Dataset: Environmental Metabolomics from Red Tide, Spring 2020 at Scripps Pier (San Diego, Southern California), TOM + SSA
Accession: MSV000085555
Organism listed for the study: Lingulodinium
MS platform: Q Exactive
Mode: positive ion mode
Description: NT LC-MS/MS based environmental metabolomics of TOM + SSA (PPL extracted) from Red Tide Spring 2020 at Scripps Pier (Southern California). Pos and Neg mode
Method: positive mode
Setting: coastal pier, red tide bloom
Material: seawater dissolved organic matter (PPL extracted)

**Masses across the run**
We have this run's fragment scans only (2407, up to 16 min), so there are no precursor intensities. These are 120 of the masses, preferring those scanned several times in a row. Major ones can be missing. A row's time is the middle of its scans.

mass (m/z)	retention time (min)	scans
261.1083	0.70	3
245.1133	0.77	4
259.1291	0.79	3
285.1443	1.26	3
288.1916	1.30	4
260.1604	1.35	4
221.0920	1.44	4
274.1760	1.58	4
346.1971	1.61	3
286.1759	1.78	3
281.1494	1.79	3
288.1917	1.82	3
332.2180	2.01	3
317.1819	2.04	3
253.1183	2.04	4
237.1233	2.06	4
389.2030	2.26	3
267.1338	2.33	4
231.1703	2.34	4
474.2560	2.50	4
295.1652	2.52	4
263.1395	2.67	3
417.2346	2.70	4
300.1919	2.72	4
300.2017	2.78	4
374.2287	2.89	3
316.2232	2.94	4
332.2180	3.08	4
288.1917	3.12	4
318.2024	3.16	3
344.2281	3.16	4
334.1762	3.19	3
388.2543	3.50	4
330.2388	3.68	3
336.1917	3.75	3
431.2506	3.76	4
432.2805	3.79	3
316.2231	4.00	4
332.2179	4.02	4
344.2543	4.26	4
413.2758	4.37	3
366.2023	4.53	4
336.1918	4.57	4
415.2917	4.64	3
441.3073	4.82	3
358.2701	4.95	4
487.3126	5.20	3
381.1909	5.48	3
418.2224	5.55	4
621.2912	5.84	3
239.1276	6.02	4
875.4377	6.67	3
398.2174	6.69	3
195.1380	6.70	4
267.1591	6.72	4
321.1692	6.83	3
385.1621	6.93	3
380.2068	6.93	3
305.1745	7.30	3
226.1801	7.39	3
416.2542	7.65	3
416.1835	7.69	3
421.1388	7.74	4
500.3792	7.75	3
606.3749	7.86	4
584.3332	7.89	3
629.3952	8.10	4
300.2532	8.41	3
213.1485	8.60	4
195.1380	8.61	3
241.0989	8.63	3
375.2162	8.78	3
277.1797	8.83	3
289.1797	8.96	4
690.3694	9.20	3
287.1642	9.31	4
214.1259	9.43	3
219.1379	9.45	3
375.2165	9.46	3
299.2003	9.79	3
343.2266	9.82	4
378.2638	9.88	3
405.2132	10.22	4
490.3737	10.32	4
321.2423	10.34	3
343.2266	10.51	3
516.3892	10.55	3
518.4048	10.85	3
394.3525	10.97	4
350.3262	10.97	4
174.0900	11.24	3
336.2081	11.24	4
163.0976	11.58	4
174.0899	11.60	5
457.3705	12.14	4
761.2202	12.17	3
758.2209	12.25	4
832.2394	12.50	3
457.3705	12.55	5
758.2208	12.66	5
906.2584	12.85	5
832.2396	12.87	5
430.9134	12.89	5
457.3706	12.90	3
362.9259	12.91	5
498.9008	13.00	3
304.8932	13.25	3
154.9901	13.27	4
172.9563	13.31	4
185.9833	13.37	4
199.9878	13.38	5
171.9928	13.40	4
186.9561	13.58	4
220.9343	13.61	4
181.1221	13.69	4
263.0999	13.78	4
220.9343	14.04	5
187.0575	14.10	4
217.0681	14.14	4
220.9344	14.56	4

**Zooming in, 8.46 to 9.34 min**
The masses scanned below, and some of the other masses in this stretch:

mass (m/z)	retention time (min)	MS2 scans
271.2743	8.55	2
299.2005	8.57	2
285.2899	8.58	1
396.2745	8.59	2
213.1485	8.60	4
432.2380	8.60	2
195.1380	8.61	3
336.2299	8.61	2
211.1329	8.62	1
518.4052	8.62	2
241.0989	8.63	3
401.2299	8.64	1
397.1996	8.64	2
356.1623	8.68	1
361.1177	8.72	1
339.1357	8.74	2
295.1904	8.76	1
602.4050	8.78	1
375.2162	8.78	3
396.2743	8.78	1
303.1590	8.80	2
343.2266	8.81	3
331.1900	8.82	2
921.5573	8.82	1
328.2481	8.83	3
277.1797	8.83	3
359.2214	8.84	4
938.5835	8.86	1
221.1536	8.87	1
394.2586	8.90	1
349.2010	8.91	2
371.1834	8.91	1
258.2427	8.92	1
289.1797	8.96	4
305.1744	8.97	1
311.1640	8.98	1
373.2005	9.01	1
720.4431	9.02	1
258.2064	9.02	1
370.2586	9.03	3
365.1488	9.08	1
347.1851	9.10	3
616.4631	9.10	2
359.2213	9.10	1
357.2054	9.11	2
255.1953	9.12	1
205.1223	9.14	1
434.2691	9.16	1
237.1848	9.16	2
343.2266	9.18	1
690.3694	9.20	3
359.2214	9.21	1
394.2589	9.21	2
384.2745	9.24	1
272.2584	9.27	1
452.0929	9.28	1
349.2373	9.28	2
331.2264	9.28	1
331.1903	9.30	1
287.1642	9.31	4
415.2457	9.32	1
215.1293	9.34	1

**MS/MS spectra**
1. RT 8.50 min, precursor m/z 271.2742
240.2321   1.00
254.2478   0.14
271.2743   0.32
[M+H]+ of C16H34N2O; a weak lead is N-[3-(methylamino)propyl]dodecanamide, CCCCCCCCCCCC(=O)NCCCNC or something close to it. Estimated probability 0.67.
Fragment ions: 240.2321 C15H30NO+; 254.2478 C16H32NO+; 271.2743 C16H35N2O+ (precursor)

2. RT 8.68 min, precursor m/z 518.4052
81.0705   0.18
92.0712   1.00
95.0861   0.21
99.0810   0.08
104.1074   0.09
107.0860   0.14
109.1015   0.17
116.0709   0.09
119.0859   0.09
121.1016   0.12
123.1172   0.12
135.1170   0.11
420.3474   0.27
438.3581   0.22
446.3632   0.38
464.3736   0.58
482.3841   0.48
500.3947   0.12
Ion C28H56NO7+, likely [M+H]+ of C28H55NO7; structure open. Estimated probability 0.98.
Fragment ions: 81.0705 C6H9+; 92.0712 C3H10NO2+; 95.0861 C7H11+; 99.0810 C6H11O+; 104.1074 C5H14NO+; 107.0860 C8H11+; 109.1015 C8H13+; 116.0709 C5H10NO2+; 119.0859 C9H11+; 121.1016 C9H13+; 123.1172 C9H15+; 135.1170 C10H15+; 420.3474 C26H46NO3+; 438.3581 C26H48NO4+; 446.3632 C28H48NO3+; 464.3736 C28H50NO4+; 482.3841 C28H52NO5+; 500.3947 C28H54NO6+

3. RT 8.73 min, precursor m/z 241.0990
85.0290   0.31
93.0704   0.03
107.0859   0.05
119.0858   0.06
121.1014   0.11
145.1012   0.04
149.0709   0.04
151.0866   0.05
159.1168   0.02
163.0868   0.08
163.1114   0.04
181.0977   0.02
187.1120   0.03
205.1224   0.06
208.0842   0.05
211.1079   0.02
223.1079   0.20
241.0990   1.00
Mass differences fit HCl to 205.1224. By mass alone: 159.1168 C12H15+, 151.0866 C8H11N2O+, 149.0709 C8H9N2O+, 145.1012 C11H13+, 121.1014 C9H13+, 119.0858 C9H11+, 107.0859 C8H11+, 93.0704 C7H9+, 85.0290 C4H5O2+.

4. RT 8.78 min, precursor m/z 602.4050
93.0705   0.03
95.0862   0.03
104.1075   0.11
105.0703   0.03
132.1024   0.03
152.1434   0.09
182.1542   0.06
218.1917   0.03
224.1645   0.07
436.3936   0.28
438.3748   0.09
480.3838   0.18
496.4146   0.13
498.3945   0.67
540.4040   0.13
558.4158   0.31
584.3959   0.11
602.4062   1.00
The ion is best explained as C35H56NO7+.
Fragment ions: 93.0705 C7H9+; 95.0862 C7H11+; 104.1075 C5H14NO+; 105.0703 C8H9+; 132.1024 C6H14NO2+; 152.1434 C10H18N+; 182.1542 C11H20NO+; 218.1917 C15H24N+; 224.1645 C13H22NO2+; 436.3936 C31H50N+; 438.3748 C30H48NO+; 480.3838 C32H50NO2+; 496.4146 C33H54NO2+; 498.3945 C32H52NO3+; 558.4158 C34H56NO5+; 584.3959 C35H54NO6+; 602.4062 C35H56NO7+ (precursor)

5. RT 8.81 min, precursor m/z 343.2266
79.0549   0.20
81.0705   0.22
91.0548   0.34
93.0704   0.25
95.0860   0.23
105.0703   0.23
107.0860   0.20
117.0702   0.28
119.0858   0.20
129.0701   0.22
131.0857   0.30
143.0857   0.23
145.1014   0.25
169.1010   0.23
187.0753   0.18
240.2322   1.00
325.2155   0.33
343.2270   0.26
Composition C22H31O3+; not identified further. Estimated probability 1.00.
Fragment ions: 79.0549 C6H7+; 81.0705 C6H9+; 91.0548 C7H7+; 93.0704 C7H9+; 95.0860 C7H11+; 105.0703 C8H9+; 107.0860 C8H11+; 117.0702 C9H9+; 119.0858 C9H11+; 129.0701 C10H9+; 131.0857 C10H11+; 143.0857 C11H11+; 145.1014 C11H13+; 169.1010 C13H13+; 187.0753 C12H11O2+; 343.2270 C22H31O3+ (precursor)
Candidates for C22H32O4 [M+H-H2O]+, with the chance of each: Iloprost, CC#CCC(C)C(O)C=CC1C(O)CC2CC(=CCCCC(=O)O)CC21, p=0.15; something else, p=0.85

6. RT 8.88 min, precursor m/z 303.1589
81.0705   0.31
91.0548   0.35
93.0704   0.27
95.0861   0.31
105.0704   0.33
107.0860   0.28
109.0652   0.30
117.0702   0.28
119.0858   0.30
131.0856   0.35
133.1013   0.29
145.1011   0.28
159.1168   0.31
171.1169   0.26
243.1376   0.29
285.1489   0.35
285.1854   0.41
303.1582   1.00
Composition C18H23O4+; not identified further. Estimated probability 1.00.
Fragment ions: 81.0705 C6H9+; 91.0548 C7H7+; 93.0704 C7H9+; 95.0861 C7H11+; 105.0704 C8H9+; 107.0860 C8H11+; 109.0652 C7H9O+; 117.0702 C9H9+; 119.0858 C9H11+; 131.0856 C10H11+; 133.1013 C10H13+; 145.1011 C11H13+; 159.1168 C12H15+; 171.1169 C13H15+; 243.1376 C16H19O2+; 285.1489 C18H21O3+; 303.1582 C18H23O4+ (precursor)

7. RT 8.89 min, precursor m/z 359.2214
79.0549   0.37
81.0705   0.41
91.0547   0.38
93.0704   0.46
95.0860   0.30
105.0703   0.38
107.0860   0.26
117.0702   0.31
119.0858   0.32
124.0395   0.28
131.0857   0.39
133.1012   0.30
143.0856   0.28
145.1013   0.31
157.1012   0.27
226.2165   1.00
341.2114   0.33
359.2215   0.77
Ion C22H31O4+, likely [M+H]+ of C22H30O4; structure open. Estimated probability 0.95.
Fragment ions: 79.0549 C6H7+; 81.0705 C6H9+; 91.0547 C7H7+; 93.0704 C7H9+; 95.0860 C7H11+; 105.0703 C8H9+; 107.0860 C8H11+; 117.0702 C9H9+; 119.0858 C9H11+; 131.0857 C10H11+; 133.1012 C10H13+; 143.0856 C11H11+; 145.1013 C11H13+; 157.1012 C12H13+; 341.2114 C22H29O3+; 359.2215 C22H31O4+ (precursor)
Candidates for C22H30O4 [M+H]+, with the chance of each: Canrenoic acid, CC12CCC(=O)C=C1C=CC1C2CCC2(C)C1CCC2(O)CCC(=O)O, p=0.24; 13-epi-13-J4-NeuroP, CCC1C(=O)C=CC1C=CC(O)CC=CCC=CCC=CCCC(=O)O, p=0.04; something else, p=0.72

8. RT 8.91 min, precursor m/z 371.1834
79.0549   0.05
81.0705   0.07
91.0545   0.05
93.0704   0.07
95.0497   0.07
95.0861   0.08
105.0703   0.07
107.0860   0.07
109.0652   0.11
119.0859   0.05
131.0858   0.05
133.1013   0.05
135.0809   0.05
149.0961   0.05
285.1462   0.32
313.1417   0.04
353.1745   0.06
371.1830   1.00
Best ion formula, uncertain: C20H28NaO5+. Another ion of the same compound would help confirm this. Estimated probability 0.84.
Fragment ions: 79.0549 C6H7+; 81.0705 C6H9+; 91.0545 C7H7+; 93.0704 C7H9+; 95.0497 C6H7O+; 95.0861 C7H11+; 105.0703 C8H9+; 107.0860 C8H11+; 109.0652 C7H9O+; 119.0859 C9H11+; 131.0858 C10H11+; 133.1013 C10H13+; 135.0809 C9H11O+; 149.0961 C10H13O+; 285.1462 C16H22NaO3+; 313.1417 C17H22NaO4+; 371.1830 C20H28NaO5+ (precursor)

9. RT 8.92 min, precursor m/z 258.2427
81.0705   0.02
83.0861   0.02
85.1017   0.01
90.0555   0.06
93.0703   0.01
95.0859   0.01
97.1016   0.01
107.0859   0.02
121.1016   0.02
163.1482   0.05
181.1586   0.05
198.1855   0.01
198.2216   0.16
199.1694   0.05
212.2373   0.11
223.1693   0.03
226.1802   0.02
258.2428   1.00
Ion C15H32NO2+, likely [M+H]+ of C15H31NO2; structure open. Estimated probability 0.97.
Fragment ions: 81.0705 C6H9+; 83.0861 C6H11+; 85.1017 C6H13+; 90.0555 C3H8NO2+; 93.0703 C7H9+; 95.0859 C7H11+; 97.1016 C7H13+; 107.0859 C8H11+; 121.1016 C9H13+; 163.1482 C12H19+; 181.1586 C12H21O+; 198.1855 C12H24NO+; 198.2216 C13H28N+; 199.1694 C12H23O2+; 212.2373 C14H30N+; 258.2428 C15H32NO2+ (precursor)

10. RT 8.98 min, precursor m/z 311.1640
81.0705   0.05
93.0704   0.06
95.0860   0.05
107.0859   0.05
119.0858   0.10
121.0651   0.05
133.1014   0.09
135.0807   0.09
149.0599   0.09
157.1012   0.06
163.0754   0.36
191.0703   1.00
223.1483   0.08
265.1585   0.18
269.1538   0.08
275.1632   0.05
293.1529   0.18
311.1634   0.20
Composition C20H23O3+; not identified further. Estimated probability 0.99.
Fragment ions: 81.0705 C6H9+; 93.0704 C7H9+; 95.0860 C7H11+; 107.0859 C8H11+; 119.0858 C9H11+; 121.0651 C8H9O+; 133.1014 C10H13+; 135.0807 C9H11O+; 149.0599 C9H9O2+; 157.1012 C12H13+; 163.0754 C10H11O2+; 191.0703 C11H11O3+; 223.1483 C17H19+; 265.1585 C19H21O+; 269.1538 C18H21O2+; 311.1634 C20H23O3+ (precursor)

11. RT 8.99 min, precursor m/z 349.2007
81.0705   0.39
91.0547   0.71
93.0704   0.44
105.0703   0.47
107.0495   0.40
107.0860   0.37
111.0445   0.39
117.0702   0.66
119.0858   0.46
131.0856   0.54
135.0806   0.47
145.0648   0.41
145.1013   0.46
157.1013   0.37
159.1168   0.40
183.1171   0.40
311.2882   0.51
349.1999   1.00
Composition C20H29O5+; not identified further. Estimated probability 1.00.
Fragment ions: 81.0705 C6H9+; 91.0547 C7H7+; 93.0704 C7H9+; 105.0703 C8H9+; 107.0495 C7H7O+; 107.0860 C8H11+; 111.0445 C6H7O2+; 117.0702 C9H9+; 119.0858 C9H11+; 131.0856 C10H11+; 135.0806 C9H11O+; 145.0648 C10H9O+; 145.1013 C11H13+; 157.1013 C12H13+; 159.1168 C12H15+; 183.1171 C14H15+; 349.1999 C20H29O5+ (precursor)

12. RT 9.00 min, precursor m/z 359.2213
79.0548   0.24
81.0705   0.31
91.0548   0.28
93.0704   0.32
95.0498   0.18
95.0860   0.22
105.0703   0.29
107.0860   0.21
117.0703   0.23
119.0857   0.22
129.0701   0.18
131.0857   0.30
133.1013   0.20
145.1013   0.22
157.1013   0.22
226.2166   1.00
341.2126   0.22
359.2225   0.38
Composition C22H31O4+; not identified further. Estimated probability 1.00.
Fragment ions: 79.0548 C6H7+; 81.0705 C6H9+; 91.0548 C7H7+; 93.0704 C7H9+; 95.0498 C6H7O+; 95.0860 C7H11+; 105.0703 C8H9+; 107.0860 C8H11+; 117.0703 C9H9+; 119.0857 C9H11+; 129.0701 C10H9+; 131.0857 C10H11+; 133.1013 C10H13+; 145.1013 C11H13+; 157.1013 C12H13+; 341.2126 C22H29O3+; 359.2225 C22H31O4+ (precursor)

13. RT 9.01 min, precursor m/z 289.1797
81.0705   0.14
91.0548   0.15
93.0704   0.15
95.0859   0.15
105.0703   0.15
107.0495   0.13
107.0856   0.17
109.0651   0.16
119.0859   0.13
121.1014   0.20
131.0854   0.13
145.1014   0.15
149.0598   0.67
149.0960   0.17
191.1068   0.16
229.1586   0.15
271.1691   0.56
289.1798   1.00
Ion C18H25O3+, likely [M+H]+ of C18H24O3; structure open. Estimated probability 0.84.
Fragment ions: 81.0705 C6H9+; 91.0548 C7H7+; 93.0704 C7H9+; 95.0859 C7H11+; 105.0703 C8H9+; 107.0495 C7H7O+; 107.0856 C8H11+; 109.0651 C7H9O+; 119.0859 C9H11+; 121.1014 C9H13+; 131.0854 C10H11+; 145.1014 C11H13+; 149.0598 C9H9O2+; 149.0960 C10H13O+; 191.1068 C12H15O2+; 229.1586 C16H21O+; 271.1691 C18H23O2+; 289.1798 C18H25O3+ (precursor)

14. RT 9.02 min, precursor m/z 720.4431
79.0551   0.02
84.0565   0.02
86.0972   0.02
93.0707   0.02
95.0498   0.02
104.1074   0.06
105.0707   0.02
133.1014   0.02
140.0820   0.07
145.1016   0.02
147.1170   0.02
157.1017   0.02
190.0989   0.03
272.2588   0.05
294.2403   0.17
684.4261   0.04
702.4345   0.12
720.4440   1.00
Mass differences fit H2O to 702.4345. By mass alone: 157.1017 C12H13+, 147.1170 C11H15+, 145.1016 C11H13+, 140.0820 C6H10N3O+, 133.1014 C10H13+, 104.1074 C5H14NO+. Commonly read as 104.1074 (choline), though other structures fit.

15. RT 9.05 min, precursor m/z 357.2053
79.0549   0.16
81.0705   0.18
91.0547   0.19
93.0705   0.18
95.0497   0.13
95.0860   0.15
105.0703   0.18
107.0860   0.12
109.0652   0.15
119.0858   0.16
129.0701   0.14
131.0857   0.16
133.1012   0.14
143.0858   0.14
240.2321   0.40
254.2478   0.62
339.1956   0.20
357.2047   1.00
Best ion formula, uncertain: C22H29O4+. Estimated probability 0.72.
Fragment ions: 79.0549 C6H7+; 81.0705 C6H9+; 91.0547 C7H7+; 93.0705 C7H9+; 95.0497 C6H7O+; 95.0860 C7H11+; 105.0703 C8H9+; 107.0860 C8H11+; 109.0652 C7H9O+; 119.0858 C9H11+; 129.0701 C10H9+; 131.0857 C10H11+; 133.1012 C10H13+; 143.0858 C11H11+; 339.1956 C22H27O3+; 357.2047 C22H29O4+ (precursor)

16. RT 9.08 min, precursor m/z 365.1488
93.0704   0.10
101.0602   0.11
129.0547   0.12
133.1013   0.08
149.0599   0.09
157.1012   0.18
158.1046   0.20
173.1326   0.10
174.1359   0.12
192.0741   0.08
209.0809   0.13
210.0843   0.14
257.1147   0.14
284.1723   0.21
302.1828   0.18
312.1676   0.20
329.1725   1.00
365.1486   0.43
Ion C18H27ClNaO4+, likely [M+Na]+ of C18H27ClO4; structure open. Estimated probability 0.88.
Fragment ions: 93.0704 C7H9+; 101.0602 C5H9O2+; 129.0547 C6H9O3+; 133.1013 C10H13+; 149.0599 C9H9O2+; 157.1012 C12H13+; 173.1326 C13H17+; 209.0809 C11H13O4+; 257.1147 C14H18NaO3+; 329.1725 C18H26NaO4+; 365.1486 C18H27ClNaO4+ (precursor)

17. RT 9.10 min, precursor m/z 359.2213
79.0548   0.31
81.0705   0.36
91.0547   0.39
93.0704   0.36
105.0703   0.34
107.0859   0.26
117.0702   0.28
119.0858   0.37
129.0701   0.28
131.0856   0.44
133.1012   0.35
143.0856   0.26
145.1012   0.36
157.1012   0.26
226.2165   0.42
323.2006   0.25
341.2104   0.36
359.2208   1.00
Ion C22H31O4+, likely [M+H]+ of C22H30O4; structure open. Estimated probability 0.88.
Fragment ions: 79.0548 C6H7+; 81.0705 C6H9+; 91.0547 C7H7+; 93.0704 C7H9+; 105.0703 C8H9+; 107.0859 C8H11+; 117.0702 C9H9+; 119.0858 C9H11+; 129.0701 C10H9+; 131.0856 C10H11+; 133.1012 C10H13+; 143.0856 C11H11+; 145.1012 C11H13+; 157.1012 C12H13+; 323.2006 C22H27O2+; 359.2208 C22H31O4+ (precursor)
Candidates for C22H30O4 [M+H]+, with the chance of each: Canrenoic acid, CC12CCC(=O)C=C1C=CC1C2CCC2(C)C1CCC2(O)CCC(=O)O, p=0.19; something else, p=0.81

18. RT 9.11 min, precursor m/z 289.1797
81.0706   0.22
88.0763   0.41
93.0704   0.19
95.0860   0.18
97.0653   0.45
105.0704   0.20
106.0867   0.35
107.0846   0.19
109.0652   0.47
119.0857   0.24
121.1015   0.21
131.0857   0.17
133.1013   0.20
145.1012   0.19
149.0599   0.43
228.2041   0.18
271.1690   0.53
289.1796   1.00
Composition C18H25O3+; not identified further. Estimated probability 0.99.
Fragment ions: 81.0706 C6H9+; 93.0704 C7H9+; 95.0860 C7H11+; 97.0653 C6H9O+; 105.0704 C8H9+; 109.0652 C7H9O+; 119.0857 C9H11+; 121.1015 C9H13+; 131.0857 C10H11+; 133.1013 C10H13+; 145.1012 C11H13+; 149.0599 C9H9O2+; 271.1690 C18H23O2+; 289.1796 C18H25O3+ (precursor)
Candidates for C18H24O3 [M+H]+, with the chance of each: CC12CCC3C(CCC4=CC(=O)CC43C)C1CCC(=O)O2, p=0.07; CC12CCC3C(CCC45CC(=O)CCC34O5)C1CCC2=O, p=0.05; C=CC1C2CCC3=CC(=O)CCC3C2CCC1(C)C(=O)O, p=0.03; 10beta-hydroxyestr-4-ene-3,17-dione, CC12CCC3C(CCC4=CC(=O)CCC43O)C1CCC2=O, p=0.03; something else, p=0.82

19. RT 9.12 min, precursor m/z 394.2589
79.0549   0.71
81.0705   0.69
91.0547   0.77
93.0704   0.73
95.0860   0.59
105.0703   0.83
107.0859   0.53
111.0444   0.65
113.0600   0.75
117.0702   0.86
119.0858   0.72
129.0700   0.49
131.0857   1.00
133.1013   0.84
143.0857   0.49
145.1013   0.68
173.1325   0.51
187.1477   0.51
Ion C22H36NO5+, likely [M+NH4]+ of C22H32O5; structure open. Estimated probability 0.96.
Fragment ions: 79.0549 C6H7+; 81.0705 C6H9+; 91.0547 C7H7+; 93.0704 C7H9+; 95.0860 C7H11+; 105.0703 C8H9+; 107.0859 C8H11+; 111.0444 C6H7O2+; 113.0600 C6H9O2+; 117.0702 C9H9+; 119.0858 C9H11+; 129.0700 C10H9+; 131.0857 C10H11+; 133.1013 C10H13+; 143.0857 C11H11+; 145.1013 C11H13+; 173.1325 C13H17+; 187.1477 C14H19+

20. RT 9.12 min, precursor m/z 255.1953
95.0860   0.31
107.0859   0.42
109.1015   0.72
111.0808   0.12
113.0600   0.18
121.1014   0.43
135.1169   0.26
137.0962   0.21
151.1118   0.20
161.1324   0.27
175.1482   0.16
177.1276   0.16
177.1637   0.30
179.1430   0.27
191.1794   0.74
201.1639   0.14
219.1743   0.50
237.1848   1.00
Composition C15H27O3+; not identified further. Estimated probability 1.00.
Fragment ions: 95.0860 C7H11+; 107.0859 C8H11+; 109.1015 C8H13+; 111.0808 C7H11O+; 113.0600 C6H9O2+; 121.1014 C9H13+; 135.1169 C10H15+; 137.0962 C9H13O+; 151.1118 C10H15O+; 161.1324 C12H17+; 175.1482 C13H19+; 177.1276 C12H17O+; 177.1637 C13H21+; 179.1430 C12H19O+; 191.1794 C14H23+; 201.1639 C15H21+; 219.1743 C15H23O+; 237.1848 C15H25O2+

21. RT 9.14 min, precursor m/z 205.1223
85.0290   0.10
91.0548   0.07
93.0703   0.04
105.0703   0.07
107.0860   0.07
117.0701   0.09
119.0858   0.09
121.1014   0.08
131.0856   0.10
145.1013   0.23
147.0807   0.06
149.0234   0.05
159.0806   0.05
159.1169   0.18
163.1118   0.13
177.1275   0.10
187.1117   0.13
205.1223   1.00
Composition C13H17O2+; not identified further. Estimated probability 1.00.
Fragment ions: 85.0290 C4H5O2+; 91.0548 C7H7+; 93.0703 C7H9+; 105.0703 C8H9+; 107.0860 C8H11+; 117.0701 C9H9+; 119.0858 C9H11+; 121.1014 C9H13+; 131.0856 C10H11+; 145.1013 C11H13+; 147.0807 C10H11O+; 159.0806 C11H11O+; 159.1169 C12H15+; 163.1118 C11H15O+; 177.1275 C12H17O+; 187.1117 C13H15O+; 205.1223 C13H17O2+ (precursor)

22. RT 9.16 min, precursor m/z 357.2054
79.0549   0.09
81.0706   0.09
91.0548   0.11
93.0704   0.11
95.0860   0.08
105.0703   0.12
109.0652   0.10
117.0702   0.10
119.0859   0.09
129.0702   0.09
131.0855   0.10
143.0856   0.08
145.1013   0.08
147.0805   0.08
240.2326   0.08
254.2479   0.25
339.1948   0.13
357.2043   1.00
Mass differences fit H2O to 339.1948. By mass alone: 145.1013 C11H13+, 143.0856 C11H11+, 131.0855 C10H11+, 129.0702 C10H9+, 119.0859 C9H11+, 117.0702 C9H9+, 109.0652 C7H9O+, 105.0703 C8H9+, 95.0860 C7H11+, 93.0704 C7H9+, 91.0548 C7H7+. Commonly read as 91.0548 (benzyl or tropylium), though other structures fit.

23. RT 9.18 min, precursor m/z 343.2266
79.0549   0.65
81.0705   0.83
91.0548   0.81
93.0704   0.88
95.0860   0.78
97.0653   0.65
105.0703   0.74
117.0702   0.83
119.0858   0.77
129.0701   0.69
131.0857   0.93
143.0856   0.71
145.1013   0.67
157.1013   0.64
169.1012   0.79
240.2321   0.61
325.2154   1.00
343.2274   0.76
Composition C22H31O3+; not identified further. Estimated probability 1.00.
Fragment ions: 79.0549 C6H7+; 81.0705 C6H9+; 91.0548 C7H7+; 93.0704 C7H9+; 95.0860 C7H11+; 97.0653 C6H9O+; 105.0703 C8H9+; 117.0702 C9H9+; 119.0858 C9H11+; 129.0701 C10H9+; 131.0857 C10H11+; 143.0856 C11H11+; 145.1013 C11H13+; 157.1013 C12H13+; 169.1012 C13H13+; 343.2274 C22H31O3+ (precursor)
Candidates for C22H32O4 [M+H-H2O]+, with the chance of each: Iloprost, CC#CCC(C)C(O)C=CC1C(O)CC2CC(=CCCCC(=O)O)CC21, p=0.14; something else, p=0.86

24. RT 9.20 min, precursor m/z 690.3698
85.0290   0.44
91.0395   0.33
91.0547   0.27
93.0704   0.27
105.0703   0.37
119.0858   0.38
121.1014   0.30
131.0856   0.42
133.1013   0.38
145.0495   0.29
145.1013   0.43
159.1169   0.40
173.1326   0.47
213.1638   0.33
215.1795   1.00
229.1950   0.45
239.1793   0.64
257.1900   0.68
Best ion formula, uncertain: C33H56NO14+.
Fragment ions: 85.0290 C4H5O2+; 91.0395 C3H7O3+; 91.0547 C7H7+; 93.0704 C7H9+; 105.0703 C8H9+; 119.0858 C9H11+; 121.1014 C9H13+; 131.0856 C10H11+; 133.1013 C10H13+; 145.0495 C6H9O4+; 145.1013 C11H13+; 159.1169 C12H15+; 173.1326 C13H17+; 213.1638 C16H21+; 215.1795 C16H23+; 229.1950 C17H25+; 239.1793 C18H23+; 257.1900 C18H25O+

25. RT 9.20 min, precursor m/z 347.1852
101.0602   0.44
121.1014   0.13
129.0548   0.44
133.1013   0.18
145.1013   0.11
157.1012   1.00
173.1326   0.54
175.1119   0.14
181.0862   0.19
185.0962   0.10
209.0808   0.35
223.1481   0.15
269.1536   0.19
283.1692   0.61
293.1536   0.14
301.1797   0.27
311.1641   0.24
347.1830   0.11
Composition C20H27O5+; not identified further. Estimated probability 1.00.
Fragment ions: 101.0602 C5H9O2+; 121.1014 C9H13+; 129.0548 C6H9O3+; 133.1013 C10H13+; 145.1013 C11H13+; 157.1012 C12H13+; 173.1326 C13H17+; 175.1119 C12H15O+; 181.0862 C10H13O3+; 185.0962 C13H13O+; 209.0808 C11H13O4+; 223.1481 C17H19+; 269.1536 C18H21O2+; 283.1692 C19H23O2+; 293.1536 C20H21O2+; 301.1797 C19H25O3+; 311.1641 C20H23O3+; 347.1830 C20H27O5+ (precursor)

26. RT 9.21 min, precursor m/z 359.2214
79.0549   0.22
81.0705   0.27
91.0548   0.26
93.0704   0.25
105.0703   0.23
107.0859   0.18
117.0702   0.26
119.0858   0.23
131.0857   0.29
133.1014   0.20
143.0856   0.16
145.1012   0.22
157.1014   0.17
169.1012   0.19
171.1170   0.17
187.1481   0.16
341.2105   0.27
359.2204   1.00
Ion C22H31O4+, likely [M+H]+ of C22H30O4; structure open. Estimated probability 0.90.
Fragment ions: 79.0549 C6H7+; 81.0705 C6H9+; 91.0548 C7H7+; 93.0704 C7H9+; 105.0703 C8H9+; 107.0859 C8H11+; 117.0702 C9H9+; 119.0858 C9H11+; 131.0857 C10H11+; 133.1014 C10H13+; 143.0856 C11H11+; 145.1012 C11H13+; 157.1014 C12H13+; 169.1012 C13H13+; 171.1170 C13H15+; 187.1481 C14H19+; 359.2204 C22H31O4+ (precursor)
Candidates for C22H30O4 [M+H]+, with the chance of each: Canrenoic acid, CC12CCC(=O)C=C1C=CC1C2CCC2(C)C1CCC2(O)CCC(=O)O, p=0.19; something else, p=0.81

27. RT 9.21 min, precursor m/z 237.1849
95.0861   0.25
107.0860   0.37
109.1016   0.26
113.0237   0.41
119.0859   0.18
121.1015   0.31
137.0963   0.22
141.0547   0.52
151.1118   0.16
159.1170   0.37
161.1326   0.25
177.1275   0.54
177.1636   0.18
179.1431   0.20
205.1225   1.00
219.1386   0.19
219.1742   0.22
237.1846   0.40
Mass differences fit H2O to 219.1742, C2H4O2 to 177.1636. By mass alone: 161.1326 C12H17+, 151.1118 C10H15O+, 137.0963 C9H13O+, 121.1015 C9H13+, 119.0859 C9H11+, 109.1016 C8H13+, 107.0860 C8H11+, 95.0861 C7H11+.

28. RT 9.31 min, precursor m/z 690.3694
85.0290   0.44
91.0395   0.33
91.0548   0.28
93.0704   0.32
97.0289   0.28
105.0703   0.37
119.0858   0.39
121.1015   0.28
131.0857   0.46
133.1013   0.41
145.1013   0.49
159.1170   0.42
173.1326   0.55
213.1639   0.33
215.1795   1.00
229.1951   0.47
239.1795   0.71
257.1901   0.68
Composition C33H56NO14+; not identified further. Estimated probability 0.99. Likely class: Glycerolipids.
Fragment ions: 85.0290 C4H5O2+; 91.0395 C3H7O3+; 91.0548 C7H7+; 93.0704 C7H9+; 97.0289 C5H5O2+; 105.0703 C8H9+; 119.0858 C9H11+; 121.1015 C9H13+; 131.0857 C10H11+; 133.1013 C10H13+; 145.1013 C11H13+; 159.1170 C12H15+; 173.1326 C13H17+; 213.1639 C16H21+; 215.1795 C16H23+; 229.1951 C17H25+; 239.1795 C18H23+; 257.1901 C18H25O+

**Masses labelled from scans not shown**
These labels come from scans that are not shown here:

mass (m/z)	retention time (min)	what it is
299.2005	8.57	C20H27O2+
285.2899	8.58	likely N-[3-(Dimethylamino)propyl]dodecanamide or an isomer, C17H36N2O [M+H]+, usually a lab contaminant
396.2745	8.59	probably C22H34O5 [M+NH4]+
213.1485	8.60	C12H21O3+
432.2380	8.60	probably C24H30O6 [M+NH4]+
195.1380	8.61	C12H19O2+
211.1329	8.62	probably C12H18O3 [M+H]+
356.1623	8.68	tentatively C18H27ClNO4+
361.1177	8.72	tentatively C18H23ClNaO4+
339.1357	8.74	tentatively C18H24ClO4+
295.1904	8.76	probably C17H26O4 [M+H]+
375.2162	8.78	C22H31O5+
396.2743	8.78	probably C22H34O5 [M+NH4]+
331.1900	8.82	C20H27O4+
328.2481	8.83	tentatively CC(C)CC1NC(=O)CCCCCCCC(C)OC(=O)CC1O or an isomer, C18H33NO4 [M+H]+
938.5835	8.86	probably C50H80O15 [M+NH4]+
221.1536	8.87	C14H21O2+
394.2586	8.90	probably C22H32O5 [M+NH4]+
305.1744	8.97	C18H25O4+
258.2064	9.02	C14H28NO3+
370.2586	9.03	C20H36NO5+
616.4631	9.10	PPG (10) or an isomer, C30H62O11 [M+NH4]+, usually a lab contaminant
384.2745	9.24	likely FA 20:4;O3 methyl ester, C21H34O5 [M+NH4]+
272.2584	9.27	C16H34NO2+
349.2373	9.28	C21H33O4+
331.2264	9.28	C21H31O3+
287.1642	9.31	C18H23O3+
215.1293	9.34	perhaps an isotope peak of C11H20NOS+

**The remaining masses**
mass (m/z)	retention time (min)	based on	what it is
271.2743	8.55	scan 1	tentatively N-[3-(methylamino)propyl]dodecanamide or an isomer, C16H34N2O [M+H]+, usually a lab contaminant
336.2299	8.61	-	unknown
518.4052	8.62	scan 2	probably C28H55NO7 [M+H]+
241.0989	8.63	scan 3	unknown
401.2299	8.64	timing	probably [M+Na]+ of the molecule that gives 396.2745 (C22H34O5)
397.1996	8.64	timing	probably [M+H-H2O]+ of the molecule that gives 432.2380 (C24H30O6)
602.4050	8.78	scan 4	C35H56NO7+
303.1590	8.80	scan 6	C18H23O4+
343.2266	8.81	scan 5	C22H31O3+
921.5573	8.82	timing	probably [M+H]+ of the molecule that gives 938.5835 (C50H80O15)
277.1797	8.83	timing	probably [M+H-H2O]+ of the molecule that gives 295.1904 (C17H26O4)
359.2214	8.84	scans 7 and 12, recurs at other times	probably C22H30O4 [M+H]+ (perhaps background, or a peak's tail)
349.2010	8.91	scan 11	C20H29O5+
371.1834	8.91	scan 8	tentatively C20H28NaO5+
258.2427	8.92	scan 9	probably C15H31NO2 [M+H]+
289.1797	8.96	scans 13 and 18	probably C18H24O3 [M+H]+
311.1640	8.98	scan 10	C20H23O3+
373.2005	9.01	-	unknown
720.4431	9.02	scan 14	unknown
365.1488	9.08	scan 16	probably C18H27ClO4 [M+Na]+
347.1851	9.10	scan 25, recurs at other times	C20H27O5+ (perhaps background, or a peak's tail)
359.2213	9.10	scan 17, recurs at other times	probably C22H30O4 [M+H]+ (perhaps background, or a peak's tail)
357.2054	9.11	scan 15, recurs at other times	tentatively C22H29O4+ (perhaps background, or a peak's tail)
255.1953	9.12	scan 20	C15H27O3+
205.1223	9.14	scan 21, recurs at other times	C13H17O2+ (perhaps background, or a peak's tail)
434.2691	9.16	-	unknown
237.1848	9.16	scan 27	unknown
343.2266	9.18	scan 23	C22H31O3+
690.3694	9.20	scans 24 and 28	tentatively C33H56NO14+
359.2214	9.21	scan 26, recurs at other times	probably C22H30O4 [M+H]+ (perhaps background, or a peak's tail)
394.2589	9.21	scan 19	probably C22H32O5 [M+NH4]+
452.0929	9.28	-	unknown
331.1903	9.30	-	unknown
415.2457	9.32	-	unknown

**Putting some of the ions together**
- At 8.59 min, 2 masses probably come from one molecule, C22H34O5: 396.2745 [M+NH4]+ and 401.2299 [M+Na]+.
- At 8.60 min, 2 masses probably come from one molecule, C24H30O6: 432.2380 [M+NH4]+ and 397.1996 [M+H-H2O]+.
- At 8.76 min, 2 masses probably come from one molecule, C17H26O4: 295.1904 [M+H]+ and 277.1797 [M+H-H2O]+.
- At 8.86 min, 2 masses probably come from one molecule, C50H80O15: 938.5835 [M+NH4]+ and 921.5573 [M+H]+.